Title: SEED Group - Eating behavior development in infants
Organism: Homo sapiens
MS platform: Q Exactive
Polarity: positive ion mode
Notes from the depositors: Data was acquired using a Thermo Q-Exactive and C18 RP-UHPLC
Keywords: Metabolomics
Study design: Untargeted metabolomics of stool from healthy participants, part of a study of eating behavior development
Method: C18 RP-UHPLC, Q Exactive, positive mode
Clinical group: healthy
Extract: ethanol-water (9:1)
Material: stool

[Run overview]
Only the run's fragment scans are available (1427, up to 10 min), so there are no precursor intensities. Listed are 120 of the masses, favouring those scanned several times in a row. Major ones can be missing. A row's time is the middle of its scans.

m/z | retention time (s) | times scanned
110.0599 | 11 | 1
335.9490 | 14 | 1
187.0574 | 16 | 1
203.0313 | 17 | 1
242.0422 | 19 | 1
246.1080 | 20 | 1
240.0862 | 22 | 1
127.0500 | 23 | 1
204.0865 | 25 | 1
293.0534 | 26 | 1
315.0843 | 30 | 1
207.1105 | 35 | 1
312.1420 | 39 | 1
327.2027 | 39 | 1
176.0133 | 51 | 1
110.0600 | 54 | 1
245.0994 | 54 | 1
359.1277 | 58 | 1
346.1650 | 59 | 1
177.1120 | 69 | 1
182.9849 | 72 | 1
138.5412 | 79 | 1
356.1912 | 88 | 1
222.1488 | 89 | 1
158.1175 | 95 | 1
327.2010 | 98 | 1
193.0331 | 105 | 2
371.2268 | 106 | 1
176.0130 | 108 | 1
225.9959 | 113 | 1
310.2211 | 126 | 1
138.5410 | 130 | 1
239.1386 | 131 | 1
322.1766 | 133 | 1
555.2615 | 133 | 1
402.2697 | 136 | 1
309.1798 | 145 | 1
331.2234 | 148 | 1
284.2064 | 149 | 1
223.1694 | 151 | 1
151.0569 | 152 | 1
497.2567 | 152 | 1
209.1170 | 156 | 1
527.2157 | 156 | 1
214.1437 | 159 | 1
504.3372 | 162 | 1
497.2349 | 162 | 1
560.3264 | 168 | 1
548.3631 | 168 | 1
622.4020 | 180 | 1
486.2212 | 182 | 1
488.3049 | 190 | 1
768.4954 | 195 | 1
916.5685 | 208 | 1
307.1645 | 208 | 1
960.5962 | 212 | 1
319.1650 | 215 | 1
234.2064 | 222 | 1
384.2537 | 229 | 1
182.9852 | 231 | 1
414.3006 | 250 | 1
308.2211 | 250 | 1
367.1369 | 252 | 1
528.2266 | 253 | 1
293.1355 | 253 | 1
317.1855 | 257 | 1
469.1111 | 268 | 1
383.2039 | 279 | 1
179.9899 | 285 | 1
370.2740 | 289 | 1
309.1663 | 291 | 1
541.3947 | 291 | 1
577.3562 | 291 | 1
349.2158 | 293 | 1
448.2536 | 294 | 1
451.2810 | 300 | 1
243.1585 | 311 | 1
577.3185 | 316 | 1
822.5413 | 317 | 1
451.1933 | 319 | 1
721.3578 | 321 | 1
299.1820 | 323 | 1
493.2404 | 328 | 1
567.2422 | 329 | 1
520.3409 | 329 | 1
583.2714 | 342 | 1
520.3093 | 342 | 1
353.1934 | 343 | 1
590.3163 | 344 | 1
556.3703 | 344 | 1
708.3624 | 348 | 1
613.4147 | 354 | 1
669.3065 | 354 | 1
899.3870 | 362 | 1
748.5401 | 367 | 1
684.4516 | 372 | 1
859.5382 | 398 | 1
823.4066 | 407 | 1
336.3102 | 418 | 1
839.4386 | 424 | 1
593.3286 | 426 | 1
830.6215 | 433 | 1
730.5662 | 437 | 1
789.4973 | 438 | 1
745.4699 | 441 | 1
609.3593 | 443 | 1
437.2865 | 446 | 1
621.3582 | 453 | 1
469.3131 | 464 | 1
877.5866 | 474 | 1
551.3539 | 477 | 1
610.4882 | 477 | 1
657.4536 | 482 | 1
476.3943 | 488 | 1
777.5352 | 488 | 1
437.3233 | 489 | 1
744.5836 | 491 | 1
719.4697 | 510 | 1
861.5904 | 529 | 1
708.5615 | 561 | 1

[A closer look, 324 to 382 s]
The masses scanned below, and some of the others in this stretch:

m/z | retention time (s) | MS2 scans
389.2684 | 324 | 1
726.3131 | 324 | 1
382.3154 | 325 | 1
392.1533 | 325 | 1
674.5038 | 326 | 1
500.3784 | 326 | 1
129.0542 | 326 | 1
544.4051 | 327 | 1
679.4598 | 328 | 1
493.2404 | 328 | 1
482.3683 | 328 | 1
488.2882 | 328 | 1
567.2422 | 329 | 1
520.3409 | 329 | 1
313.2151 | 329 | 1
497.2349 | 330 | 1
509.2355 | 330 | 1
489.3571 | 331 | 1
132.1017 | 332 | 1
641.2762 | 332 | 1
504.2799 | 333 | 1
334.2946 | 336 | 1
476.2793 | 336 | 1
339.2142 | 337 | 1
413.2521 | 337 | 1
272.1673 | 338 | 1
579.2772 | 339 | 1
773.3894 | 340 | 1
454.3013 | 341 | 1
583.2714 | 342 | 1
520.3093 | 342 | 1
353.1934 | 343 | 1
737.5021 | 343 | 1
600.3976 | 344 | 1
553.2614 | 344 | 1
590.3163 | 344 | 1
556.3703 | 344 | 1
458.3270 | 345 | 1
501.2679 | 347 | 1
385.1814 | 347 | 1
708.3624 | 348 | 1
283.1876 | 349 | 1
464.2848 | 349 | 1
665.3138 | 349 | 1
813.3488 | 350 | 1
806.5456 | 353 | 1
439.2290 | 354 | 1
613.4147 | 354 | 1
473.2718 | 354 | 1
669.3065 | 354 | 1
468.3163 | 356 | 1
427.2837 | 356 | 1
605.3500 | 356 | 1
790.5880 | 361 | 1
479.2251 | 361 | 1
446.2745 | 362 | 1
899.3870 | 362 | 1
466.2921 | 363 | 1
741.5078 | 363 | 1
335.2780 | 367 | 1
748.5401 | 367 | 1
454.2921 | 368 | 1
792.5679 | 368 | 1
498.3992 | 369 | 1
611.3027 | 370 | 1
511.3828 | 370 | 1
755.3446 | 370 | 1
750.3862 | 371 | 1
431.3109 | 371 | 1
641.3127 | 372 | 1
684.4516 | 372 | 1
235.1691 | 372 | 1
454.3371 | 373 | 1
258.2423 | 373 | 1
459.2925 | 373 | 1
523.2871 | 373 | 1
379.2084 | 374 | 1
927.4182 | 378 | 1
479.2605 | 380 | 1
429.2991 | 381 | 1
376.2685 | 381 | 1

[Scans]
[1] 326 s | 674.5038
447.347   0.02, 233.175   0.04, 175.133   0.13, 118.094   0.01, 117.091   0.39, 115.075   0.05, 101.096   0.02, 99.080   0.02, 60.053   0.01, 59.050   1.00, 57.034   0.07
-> [M+NH4]+ of C33H68O12: PPG (11), CC(O)COC(C)COC(C)COC(C)COC(C)COC(C)COC(C)COC(C)COC(C)COC(C)COC(C)CO. Confidence 0.94.
Peaks:
  57.034: C3H5O+
  59.050: C3H7O+
  115.075: C6H11O2+
  117.091: C6H13O2+
  175.133: C9H19O3+
Candidates for C33H68O12 [M+NH4]+, with the chance of each:
  PPG (11), CC(O)COC(C)COC(C)COC(C)COC(C)COC(C)COC(C)COC(C)COC(C)COC(C)COC(C)CO (0.94)
  something else (0.06)

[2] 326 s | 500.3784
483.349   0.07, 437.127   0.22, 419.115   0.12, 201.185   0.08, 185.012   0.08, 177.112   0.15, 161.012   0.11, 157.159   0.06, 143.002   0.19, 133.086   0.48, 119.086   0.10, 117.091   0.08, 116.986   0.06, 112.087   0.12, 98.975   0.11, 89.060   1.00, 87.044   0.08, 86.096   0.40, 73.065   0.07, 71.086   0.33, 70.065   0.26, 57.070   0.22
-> Ion formula C24H54NO9+; adduct and structure open. Confidence 0.99. Likely class: Organooxygen compounds.
Peaks:
  57.070: C4H9+
  71.086: C5H11+
  73.065: C4H9O+
  87.044: C4H7O2+
  89.060: C4H9O2+
  117.091: C6H13O2+
  119.086: C9H11+
  157.159: C10H21O+
  177.112: C8H17O4+
  201.185: C12H25O2+

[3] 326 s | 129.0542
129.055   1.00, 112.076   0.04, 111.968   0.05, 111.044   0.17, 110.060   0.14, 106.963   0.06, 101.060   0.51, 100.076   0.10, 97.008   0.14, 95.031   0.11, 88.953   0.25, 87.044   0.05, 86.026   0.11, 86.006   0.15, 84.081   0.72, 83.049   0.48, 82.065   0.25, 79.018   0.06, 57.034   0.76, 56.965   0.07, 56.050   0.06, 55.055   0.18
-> Neutral losses: H2O to 111.044, CO to 101.060, CH2O2 to 83.049, C2H2O3 to 55.055. Low-mass fragments fit 111.044 C6H7O2+, 101.060 C5H9O2+, 87.044 C4H7O2+, 83.049 C5H7O+, 57.034 C3H5O+, 56.050 C3H6N+, 55.055 C4H7+.

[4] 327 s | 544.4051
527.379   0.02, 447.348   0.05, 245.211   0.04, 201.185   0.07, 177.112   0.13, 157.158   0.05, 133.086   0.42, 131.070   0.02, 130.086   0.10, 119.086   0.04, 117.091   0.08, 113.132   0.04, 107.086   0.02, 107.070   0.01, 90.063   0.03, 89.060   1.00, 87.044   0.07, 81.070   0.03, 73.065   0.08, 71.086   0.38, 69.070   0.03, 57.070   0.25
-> Ion formula C26H58NO10+; adduct and structure open. Confidence 1.00.
Peaks:
  57.070: C4H9+
  71.086: C5H11+
  73.065: C4H9O+
  87.044: C4H7O2+
  89.060: C4H9O2+
  117.091: C6H13O2+
  119.086: C9H11+
  157.158: C10H21O+
  177.112: C8H17O4+
  201.185: C12H25O2+

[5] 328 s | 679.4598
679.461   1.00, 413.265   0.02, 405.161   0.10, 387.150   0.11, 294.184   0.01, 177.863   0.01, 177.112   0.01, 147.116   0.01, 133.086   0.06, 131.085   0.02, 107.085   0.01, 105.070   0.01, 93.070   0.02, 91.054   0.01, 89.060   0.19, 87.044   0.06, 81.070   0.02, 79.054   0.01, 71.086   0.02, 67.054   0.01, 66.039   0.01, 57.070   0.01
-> Comes out with scan 1, and the two masses fit one molecule, C33H68O12, as [M+NH4]+ there and [M+Na]+ here. Likely PPG (11), CC(O)COC(C)COC(C)COC(C)COC(C)COC(C)COC(C)COC(C)COC(C)COC(C)COC(C)CO (C33H68O12, [M+Na]+). Another ion of the same compound would help confirm this. Confidence 0.81.
Peaks:
  57.070: C4H9+
  67.054: C5H7+
  71.086: C5H11+
  79.054: C6H7+
  81.070: C6H9+
  87.044: C4H7O2+
  89.060: C4H9O2+ (*COC(C)CO)
  91.054: C7H7+
  93.070: C7H9+
  105.070: C8H9+
  107.085: C8H11+
  131.085: C10H11+
  147.116: C11H15+
  177.112: C8H17O4+
  679.461: precursor

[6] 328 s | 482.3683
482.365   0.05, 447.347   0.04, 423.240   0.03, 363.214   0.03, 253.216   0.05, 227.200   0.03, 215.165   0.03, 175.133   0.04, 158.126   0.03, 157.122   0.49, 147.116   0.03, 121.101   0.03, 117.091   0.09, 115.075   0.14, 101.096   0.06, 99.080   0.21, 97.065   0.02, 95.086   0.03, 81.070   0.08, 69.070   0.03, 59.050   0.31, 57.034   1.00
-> Ion C24H52NO8+, likely [M+NH4]+ of C24H48O8; structure open. Confidence 0.88.
Peaks:
  57.034: C3H5O+
  59.050: C3H7O+
  81.070: C6H9+
  99.080: C6H11O+
  101.096: C6H13O+
  115.075: C6H11O2+
  117.091: C6H13O2+
  157.122: C9H17O2+
  253.216: C16H29O2+
  482.365: precursor
Candidates for C24H48O8 [M+NH4]+, with the chance of each:
  C=CCOCC(C)OCC(C)OCC(C)OCC(C)OCC(C)OCC(C)OCC(C)O (in silico) (0.10)
  1,5,9,13,17,21,25,29-octaoxacyclodotriacontane, C1COCCCOCCCOCCCOCCCOCCCOCCCOCCCOC1 (0.08)
  something else (0.82)

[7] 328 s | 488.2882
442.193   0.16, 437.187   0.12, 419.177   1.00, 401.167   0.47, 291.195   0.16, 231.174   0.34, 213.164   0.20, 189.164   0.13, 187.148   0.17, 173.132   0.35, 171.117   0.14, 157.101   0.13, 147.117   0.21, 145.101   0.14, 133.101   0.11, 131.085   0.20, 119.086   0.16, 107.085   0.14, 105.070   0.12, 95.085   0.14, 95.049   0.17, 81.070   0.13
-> Low-mass fragments fit 173.132 C13H17+, 171.117 C13H15+, 157.101 C12H13+, 147.117 C11H15+, 145.101 C11H13+, 131.085 C10H11+, 119.086 C9H11+, 107.085 C8H11+, 105.070 C8H9+, 95.085 C7H11+, 95.049 C6H7O+, 81.070 C6H9+.

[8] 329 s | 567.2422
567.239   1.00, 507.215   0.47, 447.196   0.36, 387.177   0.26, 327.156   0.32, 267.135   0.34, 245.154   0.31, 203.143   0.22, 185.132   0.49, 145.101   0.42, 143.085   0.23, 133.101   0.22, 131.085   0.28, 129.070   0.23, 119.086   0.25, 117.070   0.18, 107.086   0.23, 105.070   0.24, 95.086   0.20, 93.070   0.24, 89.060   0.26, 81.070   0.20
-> Best ion formula, uncertain: C26H40NaO12+. Confidence 0.59.
Peaks:
  81.070: C6H9+
  89.060: C4H9O2+
  93.070: C7H9+
  95.086: C7H11+
  105.070: C8H9+
  107.086: C8H11+
  117.070: C9H9+
  119.086: C9H11+
  129.070: C10H9+
  131.085: C10H11+
  143.085: C11H11+
  145.101: C11H13+
  185.132: C14H17+
  203.143: C14H19O+
  245.154: C16H21O2+
  267.135: C16H20NaO2+
  327.156: C18H24NaO4+
  387.177: C20H28NaO6+
  567.239: precursor

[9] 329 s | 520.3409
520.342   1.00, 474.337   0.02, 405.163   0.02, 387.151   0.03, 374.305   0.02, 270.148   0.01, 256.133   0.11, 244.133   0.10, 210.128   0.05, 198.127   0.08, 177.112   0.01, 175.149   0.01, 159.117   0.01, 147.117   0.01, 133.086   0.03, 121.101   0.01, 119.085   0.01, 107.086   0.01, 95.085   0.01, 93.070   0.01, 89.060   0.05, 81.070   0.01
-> Best ion formula, uncertain: C33H46NO4+. Another ion of the same compound would help confirm this. Confidence 0.60.
Peaks:
  81.070: C6H9+
  93.070: C7H9+
  95.085: C7H11+
  107.086: C8H11+
  119.085: C9H11+
  121.101: C9H13+
  147.117: C11H15+
  159.117: C12H15+
  175.149: C13H19+
  198.127: C14H16N+
  210.128: C15H16N+
  244.133: C15H18NO2+
  256.133: C16H18NO2+
  270.148: C17H20NO2+
  374.305: C24H40NO2+
  474.337: C32H44NO2+ (loss of CH2O2)
  520.342: precursor

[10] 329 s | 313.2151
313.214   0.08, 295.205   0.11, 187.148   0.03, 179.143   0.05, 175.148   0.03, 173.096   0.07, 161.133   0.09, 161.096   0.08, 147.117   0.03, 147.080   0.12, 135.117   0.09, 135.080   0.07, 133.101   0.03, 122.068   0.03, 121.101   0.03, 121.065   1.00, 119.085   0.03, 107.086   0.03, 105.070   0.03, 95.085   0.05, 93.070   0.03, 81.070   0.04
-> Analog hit: 17alpha-Ethinylestradiol-3-methylether | C#CC1(O)CCC2C3CCc4cc(OC)ccc4C3CCC21C | [M+H]+ | delta +2.0157 | +H2. Ion C21H29O2+, neutral C21H28O2. Most simply two more hydrogens (a reduced form), position undetermined. The link is tentative.
Peaks:
  81.070: C6H9+
  93.070: C7H9+
  95.085: C7H11+
  105.070: C8H9+
  107.086: C8H11+
  119.085: C9H11+
  121.065: C8H9O+
  121.101: C9H13+
  135.080: C9H11O+
  135.117: C10H15+
  147.080: C10H11O+
  147.117: C11H15+
  161.096: C11H13O+
  161.133: C12H17+
  173.096: C12H13O+
  187.148: C14H19+
  295.205: C21H27O+ (loss of H2O)
  313.214: precursor

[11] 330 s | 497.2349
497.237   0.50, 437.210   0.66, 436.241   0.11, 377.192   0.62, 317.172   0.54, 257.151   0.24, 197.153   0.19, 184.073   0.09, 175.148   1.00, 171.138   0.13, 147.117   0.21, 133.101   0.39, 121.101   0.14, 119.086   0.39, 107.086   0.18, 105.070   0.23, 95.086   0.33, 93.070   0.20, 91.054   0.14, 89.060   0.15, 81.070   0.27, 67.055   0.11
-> Neutral losses: C6H12O6 to 317.172. Low-mass fragments fit 171.138 C10H19O2+, 147.117 C11H15+, 121.101 C9H13+, 119.086 C9H11+, 107.086 C8H11+, 105.070 C8H9+, 95.086 C7H11+, 93.070 C7H9+, 91.054 C7H7+, 89.060 C4H9O2+, 81.070 C6H9+, 67.055 C5H7+.

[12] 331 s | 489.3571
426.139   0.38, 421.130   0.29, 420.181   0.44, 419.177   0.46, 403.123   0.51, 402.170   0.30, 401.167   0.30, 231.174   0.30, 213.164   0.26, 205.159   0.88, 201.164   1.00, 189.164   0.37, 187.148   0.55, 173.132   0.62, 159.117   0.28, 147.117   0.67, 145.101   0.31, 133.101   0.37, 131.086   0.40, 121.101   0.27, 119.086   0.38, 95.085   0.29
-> [M+H]+ of C30H48O5; probably euscaphic acid, CC1CCC2(C(=O)O)CCC3(C)C(=CCC4C5(C)CC(O)C(O)C(C)(C)C5CCC43C)C2C1(C)O or a near isomer. Confidence 0.85.
Peaks:
  95.085: C7H11+
  119.086: C9H11+
  121.101: C9H13+
  131.086: C10H11+
  145.101: C11H13+
  147.117: C11H15+
  159.117: C12H15+
  173.132: C13H17+
  187.148: C14H19+
  189.164: C14H21+
  201.164: C15H21+
  205.159: C14H21O+
  213.164: C16H21+
  231.174: C16H23O+
Candidates for C30H48O5 [M+H]+, with the chance of each:
  euscaphic acid, CC1CCC2(C(=O)O)CCC3(C)C(=CCC4C5(C)CC(O)C(O)C(C)(C)C5CCC43C)C2C1(C)O (0.45)
  arjunic acid, CC1(C)CCC2(C(=O)O)CCC3(C)C(=CCC4C5(C)CC(O)C(O)C(C)(C)C5CCC43C)C2C1O (0.07)
  CC(C(=O)O)C1(O)CCC2C3=CCC4C5(C)CC(O)C(O)C(C)(C)C5CCC4(C)C3(C)CCC21C (0.04)
  CC1(C)CCC2(C(=O)O)CCC3(C)C(=CCC4C5(C)CC(O)C(O)C(C)(C)C5CCC43C)C2(O)C1 (0.04)
  something else (0.40)

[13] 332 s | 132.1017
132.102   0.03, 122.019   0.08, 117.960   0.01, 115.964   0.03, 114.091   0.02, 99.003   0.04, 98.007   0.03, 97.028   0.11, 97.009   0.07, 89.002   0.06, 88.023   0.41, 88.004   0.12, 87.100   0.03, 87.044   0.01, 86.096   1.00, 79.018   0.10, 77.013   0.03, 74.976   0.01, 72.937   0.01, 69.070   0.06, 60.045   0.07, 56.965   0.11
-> Tentatively Leucine, CC(C)CC(N)C(=O)O or a related isomer (C6H13NO2, [M+H]+). Confidence 0.50.
Peaks:
  60.045: C2H6NO+ (loss of C4H8O)
  69.070: C5H9+ (loss of CH5NO2)
  86.096: C5H12N+ (loss of CH2O2)
  132.102: precursor

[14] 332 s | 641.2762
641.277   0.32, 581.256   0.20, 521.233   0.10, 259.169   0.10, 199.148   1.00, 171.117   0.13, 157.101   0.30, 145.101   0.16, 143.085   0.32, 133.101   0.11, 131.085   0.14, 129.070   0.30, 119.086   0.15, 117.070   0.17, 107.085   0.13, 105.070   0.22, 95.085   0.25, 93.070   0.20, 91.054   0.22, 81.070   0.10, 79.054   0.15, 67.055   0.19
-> Neutral losses: C2H4O2 to 581.256. Ranked ion formulas (unconfirmed): C26H45N2O16+ 0.57. Under C26H45N2O16+: peaks explained: 581.256 C24H41N2O14+, 521.233 C22H37N2O12+, 259.169 C17H23O2+, 199.148 C15H19+, 171.117 C13H15+, 157.101 C12H13+, 145.101 C11H13+, 143.085 C11H11+, 131.085 C10H11+, 129.070 C10H9+, 119.086 C9H11+, 117.070 C9H9+, 107.085 C8H11+, 105.070 C8H9+, 95.085 C7H11+, 93.070 C7H9+, 91.054 C7H7+, 81.070 C6H9+, 79.054 C6H7+, 67.055 C5H7+.

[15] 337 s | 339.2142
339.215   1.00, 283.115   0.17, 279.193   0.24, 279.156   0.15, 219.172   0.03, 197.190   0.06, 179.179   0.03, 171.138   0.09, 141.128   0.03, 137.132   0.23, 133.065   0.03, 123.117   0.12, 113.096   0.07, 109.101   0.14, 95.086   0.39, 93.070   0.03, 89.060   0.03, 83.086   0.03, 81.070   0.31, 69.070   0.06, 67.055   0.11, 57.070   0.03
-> Ion C17H32NaO5+, likely [M+Na]+ of C17H32O5; structure open. Confidence 0.94.
Peaks:
  57.070: C4H9+
  67.055: C5H7+
  69.070: C5H9+
  81.070: C6H9+
  83.086: C6H11+
  93.070: C7H9+
  95.086: C7H11+
  109.101: C8H13+
  113.096: C7H13O+
  123.117: C9H15+
  133.065: C9H9O+
  137.132: C10H17+
  141.128: C9H17O+
  171.138: C10H19O2+
  179.179: C13H23+
  197.190: C13H25O+
  219.172: C13H24NaO+
  279.156: C14H24NaO4+ (loss of C3H8O)
  279.193: C15H28NaO3+ (loss of C2H4O2)
  339.215: precursor

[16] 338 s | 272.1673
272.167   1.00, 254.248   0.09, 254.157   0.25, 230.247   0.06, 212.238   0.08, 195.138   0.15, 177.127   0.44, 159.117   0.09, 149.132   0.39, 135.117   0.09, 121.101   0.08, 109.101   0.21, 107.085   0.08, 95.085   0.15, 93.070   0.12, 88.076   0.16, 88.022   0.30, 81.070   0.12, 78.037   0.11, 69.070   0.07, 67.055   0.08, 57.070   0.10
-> Ion formula C14H26NO2S+; adduct and structure open. Confidence 0.96.
Peaks:
  57.070: C4H9+
  67.055: C5H7+
  69.070: C5H9+
  78.037: C2H8NS+
  81.070: C6H9+
  88.022: C3H6NS+
  88.076: C4H10NO+
  93.070: C7H9+
  95.085: C7H11+
  107.085: C8H11+
  109.101: C8H13+
  121.101: C9H13+
  135.117: C10H15+
  149.132: C11H17+
  159.117: C12H15+
  177.127: C12H17O+
  195.138: C12H19O2+ (loss of C2H7NS)
  254.157: C14H24NOS+ (loss of H2O)
  272.167: precursor

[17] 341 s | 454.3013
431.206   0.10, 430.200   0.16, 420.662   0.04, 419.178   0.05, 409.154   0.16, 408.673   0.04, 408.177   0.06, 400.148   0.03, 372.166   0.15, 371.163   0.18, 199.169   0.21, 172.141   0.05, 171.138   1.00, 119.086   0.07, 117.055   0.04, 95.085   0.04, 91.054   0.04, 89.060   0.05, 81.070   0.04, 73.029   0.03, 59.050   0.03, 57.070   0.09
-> Ion C21H44NO9+, likely [M+NH4]+ of C21H40O9; structure open. Confidence 0.96.
Peaks:
  57.070: C4H9+
  89.060: C4H9O2+
  91.054: C7H7+
  119.086: C9H11+
  171.138: C10H19O2+
  199.169: C12H23O2+
Candidates for C21H40O9 [M+NH4]+, with the chance of each:
  CCCCCCCC(=O)OCCOCCOCCOCCOCCOCCC(=O)O (0.13)
  CCCCC(CC)C(=O)OCCOCCOCCOCCOCCOCCC(=O)O (0.06)
  CCCCCCCC(=O)OCCOCCOCCOCCOCCOCC(=O)OC (0.04)
  something else (0.77)

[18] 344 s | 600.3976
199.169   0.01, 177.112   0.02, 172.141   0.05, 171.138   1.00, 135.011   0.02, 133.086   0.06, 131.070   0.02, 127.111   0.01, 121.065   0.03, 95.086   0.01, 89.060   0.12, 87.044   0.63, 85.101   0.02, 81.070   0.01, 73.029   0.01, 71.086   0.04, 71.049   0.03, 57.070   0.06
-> Ion C28H58NO12+, likely [M+NH4]+ of C28H54O12; structure open. Confidence 0.93. Likely class: Fatty Acyls.
Peaks:
  57.070: C4H9+
  71.086: C5H11+
  87.044: C4H7O2+
  89.060: C4H9O2+
  171.138: C10H19O2+
Candidates for C28H54O12 [M+NH4]+, with the chance of each:
  CCCCCCCC(=O)OCCOCCOCCOCCOCCOCCOCCOCCOCCOC(C)=O (0.10)
  CCCCCCCC(=O)OCCOCCOCCOCCOCCOCCOCCOCCOCCC(=O)OC (0.09)
  CCCCC(CC)C(=O)OCCOCCOCCOCCOCCOCCOCCOCCOCCOC(C)=O (0.05)
  something else (0.76)

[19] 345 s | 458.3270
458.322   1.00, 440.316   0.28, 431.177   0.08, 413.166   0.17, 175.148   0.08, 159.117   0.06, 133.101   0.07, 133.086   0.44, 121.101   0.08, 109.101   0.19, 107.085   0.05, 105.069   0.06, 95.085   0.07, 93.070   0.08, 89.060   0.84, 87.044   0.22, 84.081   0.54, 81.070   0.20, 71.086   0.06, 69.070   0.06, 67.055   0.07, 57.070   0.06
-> Neutral losses: H2O to 440.316. Low-mass fragments fit 159.117 C12H15+, 121.101 C9H13+, 109.101 C8H13+, 107.085 C8H11+, 105.069 C8H9+, 95.085 C7H11+, 93.070 C7H9+, 89.060 C4H9O2+, 87.044 C4H7O2+, 84.081 C5H10N+, 81.070 C6H9+, 71.086 C5H11+, 69.070 C5H9+, 67.055 C5H7+, 57.070 C4H9+.

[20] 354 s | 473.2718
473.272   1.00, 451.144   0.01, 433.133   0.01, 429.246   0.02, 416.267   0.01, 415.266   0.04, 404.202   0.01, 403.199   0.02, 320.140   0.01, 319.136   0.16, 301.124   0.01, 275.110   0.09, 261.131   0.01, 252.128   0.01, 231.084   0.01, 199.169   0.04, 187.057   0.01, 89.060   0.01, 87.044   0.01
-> [M+Na]+ of C22H42O9; best candidate, uncertain: CCCCCCCCCC(=O)OCCOCCOCCOCCOCCOCC(=O)O. Confidence 0.69. Likely class: Carboxylic acids and derivatives.
Peaks:
  87.044: C4H7O2+
  89.060: C4H9O2+
  187.057: C6H12NaO5+
  199.169: C12H23O2+
  231.084: C8H16NaO6+
  261.131: C10H22NaO6+
  275.110: C10H20NaO7+
  319.136: C12H24NaO8+
  415.266: C20H40NaO7+ (loss of C2H2O2)
  429.246: C20H38NaO8+ (loss of C2H4O)
  473.272: precursor
Candidates for C22H42O9 [M+Na]+, with the chance of each:
  CCCCCCCCCC(=O)OCCOCCOCCOCCOCCOCC(=O)O (0.69)
  something else (0.31)

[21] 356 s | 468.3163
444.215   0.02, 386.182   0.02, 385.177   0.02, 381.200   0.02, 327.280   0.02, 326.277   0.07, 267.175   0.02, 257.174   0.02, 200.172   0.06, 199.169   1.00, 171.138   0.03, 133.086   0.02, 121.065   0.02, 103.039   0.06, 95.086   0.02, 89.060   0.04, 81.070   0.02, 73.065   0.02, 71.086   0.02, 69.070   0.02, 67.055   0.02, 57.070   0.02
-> Appears at about the same time as scan 20, and together they fit one molecule, C22H42O9, as [M+Na]+ there and [M+NH4]+ here. That would make the ion C22H46NO9+.
Peaks:
  103.039: C4H7O3+
  199.169: C12H23O2+
Candidates for C22H42O9 [M+NH4]+, with the chance of each:
  CCCCCCCCCC(=O)OCCOCCOCCOCCOCCOCC(=O)O (0.50)
  something else (0.50)

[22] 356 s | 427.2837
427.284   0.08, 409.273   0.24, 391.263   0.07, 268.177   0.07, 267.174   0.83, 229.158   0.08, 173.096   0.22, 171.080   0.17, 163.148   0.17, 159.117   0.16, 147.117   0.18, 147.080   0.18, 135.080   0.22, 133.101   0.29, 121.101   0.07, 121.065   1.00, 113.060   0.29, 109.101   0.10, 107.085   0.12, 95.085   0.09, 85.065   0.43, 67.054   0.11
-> Ion C27H39O4+, likely [M+H]+ of C27H38O4; structure open. Confidence 0.95.
Peaks:
  67.054: C5H7+
  85.065: C5H9O+
  95.085: C7H11+
  107.085: C8H11+
  109.101: C8H13+
  113.060: C6H9O2+
  121.065: C8H9O+
  121.101: C9H13+
  135.080: C9H11O+
  147.080: C10H11O+
  147.117: C11H15+
  159.117: C12H15+
  163.148: C12H19+
  171.080: C12H11O+
  173.096: C12H13O+
  229.158: C16H21O+
  267.174: C19H23O+
  391.263: C27H35O2+ (loss of 2 H2O)
  409.273: C27H37O3+ (loss of H2O)
  427.284: precursor

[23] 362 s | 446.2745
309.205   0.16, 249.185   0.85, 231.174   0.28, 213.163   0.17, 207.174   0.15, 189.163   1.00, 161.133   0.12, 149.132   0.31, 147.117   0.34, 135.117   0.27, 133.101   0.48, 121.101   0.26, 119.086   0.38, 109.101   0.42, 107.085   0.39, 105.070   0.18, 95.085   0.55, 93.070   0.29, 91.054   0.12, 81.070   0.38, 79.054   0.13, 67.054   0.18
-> Ion C22H40NO8+, likely [M+NH4]+ of C22H36O8; structure open. Confidence 0.99.
Peaks:
  67.054: C5H7+
  79.054: C6H7+
  81.070: C6H9+
  91.054: C7H7+
  93.070: C7H9+
  95.085: C7H11+
  105.070: C8H9+
  107.085: C8H11+
  109.101: C8H13+
  119.086: C9H11+
  121.101: C9H13+
  135.117: C10H15+
  147.117: C11H15+
  149.132: C11H17+
  161.133: C12H17+
  189.163: C14H21+
  207.174: C14H23O+
  213.163: C16H21+
  231.174: C16H23O+
  249.185: C16H25O2+
  309.205: C18H29O4+

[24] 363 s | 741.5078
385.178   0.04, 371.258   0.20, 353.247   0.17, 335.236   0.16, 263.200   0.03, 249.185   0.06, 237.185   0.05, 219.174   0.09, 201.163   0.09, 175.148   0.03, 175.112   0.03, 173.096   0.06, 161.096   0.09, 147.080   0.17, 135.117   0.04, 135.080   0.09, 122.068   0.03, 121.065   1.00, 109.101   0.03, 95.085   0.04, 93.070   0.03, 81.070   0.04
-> Ion formula C48H69O6+; adduct and structure open. Confidence 0.99.
Peaks:
  95.085: C7H11+
  121.065: C8H9O+
  135.080: C9H11O+
  147.080: C10H11O+
  161.096: C11H13O+
  173.096: C12H13O+
  201.163: C15H21+
  219.174: C15H23O+
  237.185: C15H25O2+
  249.185: C16H25O2+
  335.236: C24H31O+
  353.247: C24H33O2+
  371.258: C24H35O3+

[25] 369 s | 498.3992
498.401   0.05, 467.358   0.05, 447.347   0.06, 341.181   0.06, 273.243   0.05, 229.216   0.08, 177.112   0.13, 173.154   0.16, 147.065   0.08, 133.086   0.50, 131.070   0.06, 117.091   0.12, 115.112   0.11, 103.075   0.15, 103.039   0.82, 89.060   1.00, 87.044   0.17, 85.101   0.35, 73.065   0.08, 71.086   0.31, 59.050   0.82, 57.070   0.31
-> Ion C25H56NO8+, likely [M+NH4]+ of C25H52O8; structure open. Confidence 0.98.
Peaks:
  57.070: C4H9+
  59.050: C3H7O+
  71.086: C5H11+
  73.065: C4H9O+
  85.101: C6H13+
  87.044: C4H7O2+
  89.060: C4H9O2+
  103.039: C4H7O3+
  103.075: C5H11O2+
  115.112: C7H15O+
  117.091: C6H13O2+
  131.070: C6H11O3+
  147.065: C6H11O4+
  173.154: C10H21O2+
  177.112: C8H17O4+
  229.216: C14H29O2+
  273.243: C16H33O3+
  467.358: C24H51O8+ (loss of CH5N)
  498.401: precursor
Candidates for C25H52O8 [M+NH4]+, with the chance of each:
  CCCCCCCCCCCOCCOCCOCCOCCOCCOCCOCCO (0.43)
  CCCCCCCCCCOCC(C)OCCOCCOCCOCCOCCOCCO (0.04)
  something else (0.53)

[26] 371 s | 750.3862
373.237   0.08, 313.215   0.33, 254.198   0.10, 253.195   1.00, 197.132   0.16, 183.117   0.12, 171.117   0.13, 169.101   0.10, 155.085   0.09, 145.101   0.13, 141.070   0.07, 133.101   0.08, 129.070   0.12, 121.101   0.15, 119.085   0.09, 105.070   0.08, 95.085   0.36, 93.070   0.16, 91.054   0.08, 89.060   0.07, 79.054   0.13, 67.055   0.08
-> Low-mass fragments fit 171.117 C13H15+, 169.101 C13H13+, 155.085 C12H11+, 145.101 C11H13+, 141.070 C11H9+, 129.070 C10H9+, 121.101 C9H13+, 119.085 C9H11+, 105.070 C8H9+, 95.085 C7H11+, 93.070 C7H9+, 91.054 C7H7+, 89.060 C4H9O2+, 79.054 C6H7+, 67.055 C5H7+.

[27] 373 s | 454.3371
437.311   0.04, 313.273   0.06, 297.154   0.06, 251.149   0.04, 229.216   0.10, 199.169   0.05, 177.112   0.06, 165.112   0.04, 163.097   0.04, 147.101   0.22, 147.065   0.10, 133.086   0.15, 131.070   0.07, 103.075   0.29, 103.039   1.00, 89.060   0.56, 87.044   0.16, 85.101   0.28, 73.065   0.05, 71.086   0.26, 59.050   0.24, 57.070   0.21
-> Ion C22H48NO8+, likely [M+NH4]+ of C22H44O8; structure open. Confidence 0.97. Likely class: Carboxylic acids and derivatives.
Peaks:
  57.070: C4H9+
  59.050: C3H7O+
  71.086: C5H11+
  73.065: C4H9O+
  85.101: C6H13+
  87.044: C4H7O2+
  89.060: C4H9O2+
  103.039: C4H7O3+
  103.075: C5H11O2+
  131.070: C6H11O3+
  147.065: C6H11O4+
  147.101: C7H15O3+
  163.097: C7H15O4+
  165.112: C7H17O4+
  177.112: C8H17O4+
  199.169: C12H23O2+
  229.216: C14H29O2+
  297.154: C12H25O8+
  313.273: C19H37O3+
  437.311: C22H45O8+ (loss of NH3)
Candidates for C22H44O8 [M+NH4]+, with the chance of each:
  CCCCCCCCCCOCCOCCOCCOCCOCCOCC(=O)O (0.24)
  something else (0.76)

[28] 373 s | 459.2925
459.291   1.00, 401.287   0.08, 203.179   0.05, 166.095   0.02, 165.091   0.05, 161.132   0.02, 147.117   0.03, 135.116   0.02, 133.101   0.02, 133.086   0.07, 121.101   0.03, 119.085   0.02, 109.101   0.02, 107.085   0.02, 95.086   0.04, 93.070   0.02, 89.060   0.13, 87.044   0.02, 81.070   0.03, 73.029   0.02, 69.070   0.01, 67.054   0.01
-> Elutes with scan 27, and the two masses fit one molecule, C22H44O8, as [M+NH4]+ there and [M+Na]+ here. Tentatively CCCCCCCCCCOCCOCCOCCOCCOCCOCC(=O)O or a related isomer (C22H44O8, [M+Na]+). A better scan would help confirm this. Confidence 0.57.
Peaks:
  67.054: C5H7+
  69.070: C5H9+
  73.029: C3H5O2+
  81.070: C6H9+
  87.044: C4H7O2+
  89.060: C4H9O2+
  93.070: C7H9+
  95.086: C7H11+
  107.085: C8H11+
  109.101: C8H13+
  119.085: C9H11+
  121.101: C9H13+
  135.116: C10H15+
  147.117: C11H15+
  161.132: C12H17+
  165.091: C10H13O2+
  203.179: C15H23+
  401.287: C20H42NaO6+ (loss of C2H2O2)
  459.291: precursor

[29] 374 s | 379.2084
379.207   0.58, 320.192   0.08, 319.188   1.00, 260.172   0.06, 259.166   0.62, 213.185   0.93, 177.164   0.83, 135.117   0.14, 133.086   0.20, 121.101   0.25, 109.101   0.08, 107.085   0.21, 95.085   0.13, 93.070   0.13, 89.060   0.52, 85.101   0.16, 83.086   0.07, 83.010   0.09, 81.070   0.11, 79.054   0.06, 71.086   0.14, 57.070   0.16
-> Ion C19H32NaO6+, likely [M+Na]+ of C19H32O6; structure open. Confidence 0.93.
Peaks:
  57.070: C4H9+
  71.086: C5H11+
  79.054: C6H7+
  81.070: C6H9+
  83.010: C2H4NaO2+
  83.086: C6H11+
  85.101: C6H13+
  89.060: C4H9O2+
  93.070: C7H9+
  95.085: C7H11+
  107.085: C8H11+
  109.101: C8H13+
  121.101: C9H13+
  135.117: C10H15+
  177.164: C13H21+
  213.185: C13H25O2+
  259.166: C15H24NaO2+
  319.188: C17H28NaO4+ (loss of C2H4O2)
  379.207: precursor

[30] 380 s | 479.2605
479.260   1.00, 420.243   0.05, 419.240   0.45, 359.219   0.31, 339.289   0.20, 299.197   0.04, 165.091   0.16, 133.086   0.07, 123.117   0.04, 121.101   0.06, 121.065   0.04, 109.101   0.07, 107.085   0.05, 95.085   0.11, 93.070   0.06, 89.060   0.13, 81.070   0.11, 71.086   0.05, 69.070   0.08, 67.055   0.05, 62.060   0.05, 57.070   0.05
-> Ion C24H40NaO8+, likely [M+Na]+ of C24H40O8; structure open. Confidence 0.97.
Peaks:
  57.070: C4H9+
  67.055: C5H7+
  69.070: C5H9+
  71.086: C5H11+
  81.070: C6H9+
  89.060: C4H9O2+
  93.070: C7H9+
  95.085: C7H11+
  107.085: C8H11+
  109.101: C8H13+
  121.065: C8H9O+
  121.101: C9H13+
  123.117: C9H15+
  165.091: C10H13O2+
  339.289: C21H39O3+
  359.219: C20H32NaO4+
  419.240: C22H36NaO6+ (loss of C2H4O2)
  479.260: precursor

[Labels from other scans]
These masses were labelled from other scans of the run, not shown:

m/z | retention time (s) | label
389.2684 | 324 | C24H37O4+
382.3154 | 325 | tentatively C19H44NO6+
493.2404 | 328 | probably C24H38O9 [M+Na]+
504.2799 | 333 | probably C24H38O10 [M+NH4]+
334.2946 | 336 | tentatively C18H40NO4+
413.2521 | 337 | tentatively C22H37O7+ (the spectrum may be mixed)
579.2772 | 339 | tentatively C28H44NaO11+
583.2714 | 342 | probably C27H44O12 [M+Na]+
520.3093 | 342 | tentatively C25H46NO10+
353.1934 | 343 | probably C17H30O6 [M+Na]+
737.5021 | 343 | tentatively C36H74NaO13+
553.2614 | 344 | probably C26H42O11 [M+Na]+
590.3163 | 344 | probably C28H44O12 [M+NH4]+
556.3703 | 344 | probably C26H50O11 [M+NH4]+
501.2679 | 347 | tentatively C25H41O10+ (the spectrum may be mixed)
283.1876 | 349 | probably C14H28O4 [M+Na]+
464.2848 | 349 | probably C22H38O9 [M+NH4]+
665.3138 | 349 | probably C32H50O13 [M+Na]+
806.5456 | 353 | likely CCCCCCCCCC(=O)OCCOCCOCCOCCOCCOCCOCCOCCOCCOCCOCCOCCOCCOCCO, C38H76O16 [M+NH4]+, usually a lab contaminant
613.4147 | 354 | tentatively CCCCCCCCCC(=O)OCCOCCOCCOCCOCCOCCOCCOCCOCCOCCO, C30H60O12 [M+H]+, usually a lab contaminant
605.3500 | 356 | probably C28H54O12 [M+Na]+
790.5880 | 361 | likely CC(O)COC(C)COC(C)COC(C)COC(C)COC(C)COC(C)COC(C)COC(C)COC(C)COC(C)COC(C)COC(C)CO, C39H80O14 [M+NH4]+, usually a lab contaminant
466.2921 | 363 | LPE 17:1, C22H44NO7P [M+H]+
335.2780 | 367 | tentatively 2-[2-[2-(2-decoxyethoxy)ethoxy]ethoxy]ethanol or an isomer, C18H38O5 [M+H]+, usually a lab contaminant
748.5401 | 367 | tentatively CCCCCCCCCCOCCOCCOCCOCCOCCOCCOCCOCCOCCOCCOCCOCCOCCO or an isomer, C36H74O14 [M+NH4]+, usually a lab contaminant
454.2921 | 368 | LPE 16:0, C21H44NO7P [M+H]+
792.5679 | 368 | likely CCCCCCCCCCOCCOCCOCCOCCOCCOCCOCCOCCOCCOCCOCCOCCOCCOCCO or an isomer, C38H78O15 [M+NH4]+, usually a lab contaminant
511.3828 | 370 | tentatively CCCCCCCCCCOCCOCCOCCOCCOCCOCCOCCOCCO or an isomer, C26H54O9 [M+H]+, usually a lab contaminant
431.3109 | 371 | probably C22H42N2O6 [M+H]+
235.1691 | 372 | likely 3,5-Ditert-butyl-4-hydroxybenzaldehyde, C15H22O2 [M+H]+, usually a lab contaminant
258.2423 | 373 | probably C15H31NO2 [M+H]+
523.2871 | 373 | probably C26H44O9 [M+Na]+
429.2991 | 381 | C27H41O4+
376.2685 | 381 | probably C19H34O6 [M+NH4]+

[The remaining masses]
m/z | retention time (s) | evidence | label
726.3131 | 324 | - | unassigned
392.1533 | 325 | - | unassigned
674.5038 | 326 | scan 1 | PPG (11), C33H68O12 [M+NH4]+, usually a lab contaminant
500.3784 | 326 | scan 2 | C24H54NO9+
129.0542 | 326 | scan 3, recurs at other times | unassigned (perhaps background, or a peak's tail)
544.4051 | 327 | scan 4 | C26H58NO10+
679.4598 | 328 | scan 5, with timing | probably [M+Na]+ of the molecule that gives 674.5038 (PPG (11)), usually a lab contaminant
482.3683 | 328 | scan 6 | probably C24H48O8 [M+NH4]+
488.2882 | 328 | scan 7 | unassigned
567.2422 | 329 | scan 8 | tentatively C26H40NaO12+
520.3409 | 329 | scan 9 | tentatively C33H46NO4+
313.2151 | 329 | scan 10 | probably C21H28O2 [M+H]+
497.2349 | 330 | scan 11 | unassigned
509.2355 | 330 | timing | probably [M+Na]+ of the molecule that gives 504.2799 (C24H38O10)
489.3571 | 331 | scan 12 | likely euscaphic acid or an isomer, C30H48O5 [M+H]+
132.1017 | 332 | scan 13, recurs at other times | tentatively Leucine or an isomer, C6H13NO2 [M+H]+ (perhaps background, or a peak's tail)
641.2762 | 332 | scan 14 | unassigned
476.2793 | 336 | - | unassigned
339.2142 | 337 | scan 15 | probably C17H32O5 [M+Na]+
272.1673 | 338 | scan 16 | C14H26NO2S+
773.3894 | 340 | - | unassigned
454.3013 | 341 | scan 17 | probably C21H40O9 [M+NH4]+
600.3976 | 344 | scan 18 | probably C28H54O12 [M+NH4]+
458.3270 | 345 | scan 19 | unassigned
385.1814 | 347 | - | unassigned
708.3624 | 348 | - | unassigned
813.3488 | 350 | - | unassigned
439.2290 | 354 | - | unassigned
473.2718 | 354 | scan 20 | tentatively CCCCCCCCCC(=O)OCCOCCOCCOCCOCCOCC(=O)O, C22H42O9 [M+Na]+, usually a lab contaminant
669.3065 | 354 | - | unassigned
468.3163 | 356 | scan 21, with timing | probably [M+NH4]+ of the molecule that gives 473.2718 (tentatively CCCCCCCCCC(=O)OCCOCCOCCOCCOCCOCC(=O)O), usually a lab contaminant
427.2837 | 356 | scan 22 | probably C27H38O4 [M+H]+
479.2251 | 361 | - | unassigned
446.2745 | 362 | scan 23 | probably C22H36O8 [M+NH4]+
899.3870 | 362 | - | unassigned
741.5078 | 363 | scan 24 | C48H69O6+
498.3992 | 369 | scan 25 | probably C25H52O8 [M+NH4]+
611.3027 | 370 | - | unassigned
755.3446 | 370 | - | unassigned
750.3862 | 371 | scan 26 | unassigned
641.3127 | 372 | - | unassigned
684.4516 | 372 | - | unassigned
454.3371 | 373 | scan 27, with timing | probably [M+NH4]+ of the molecule that gives 459.2925 (tentatively CCCCCCCCCCOCCOCCOCCOCCOCCOCC(=O)O or an isomer), usually a lab contaminant
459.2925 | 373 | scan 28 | tentatively CCCCCCCCCCOCCOCCOCCOCCOCCOCC(=O)O or an isomer, C22H44O8 [M+Na]+, usually a lab contaminant
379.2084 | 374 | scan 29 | probably C19H32O6 [M+Na]+
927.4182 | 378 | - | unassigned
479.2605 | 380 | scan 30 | probably C24H40O8 [M+Na]+

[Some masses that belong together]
- At 326 s, 2 masses probably come from one molecule, PPG (11) (C33H68O12), usually a lab contaminant: 674.5038 [M+NH4]+ and 679.4598 [M+Na]+.
- At 333 s, 2 masses probably come from one molecule, C24H38O10: 504.2799 [M+NH4]+ and 509.2355 [M+Na]+.
- At 354 s, 2 masses probably come from one molecule, tentatively CCCCCCCCCC(=O)OCCOCCOCCOCCOCCOCC(=O)O (C22H42O9), usually a lab contaminant: 473.2718 [M+Na]+ and 468.3163 [M+NH4]+.
- At 373 s, 2 masses probably come from one molecule, tentatively CCCCCCCCCCOCCOCCOCCOCCOCCOCC(=O)O or an isomer (C22H44O8), usually a lab contaminant: 459.2925 [M+Na]+ and 454.3371 [M+NH4]+.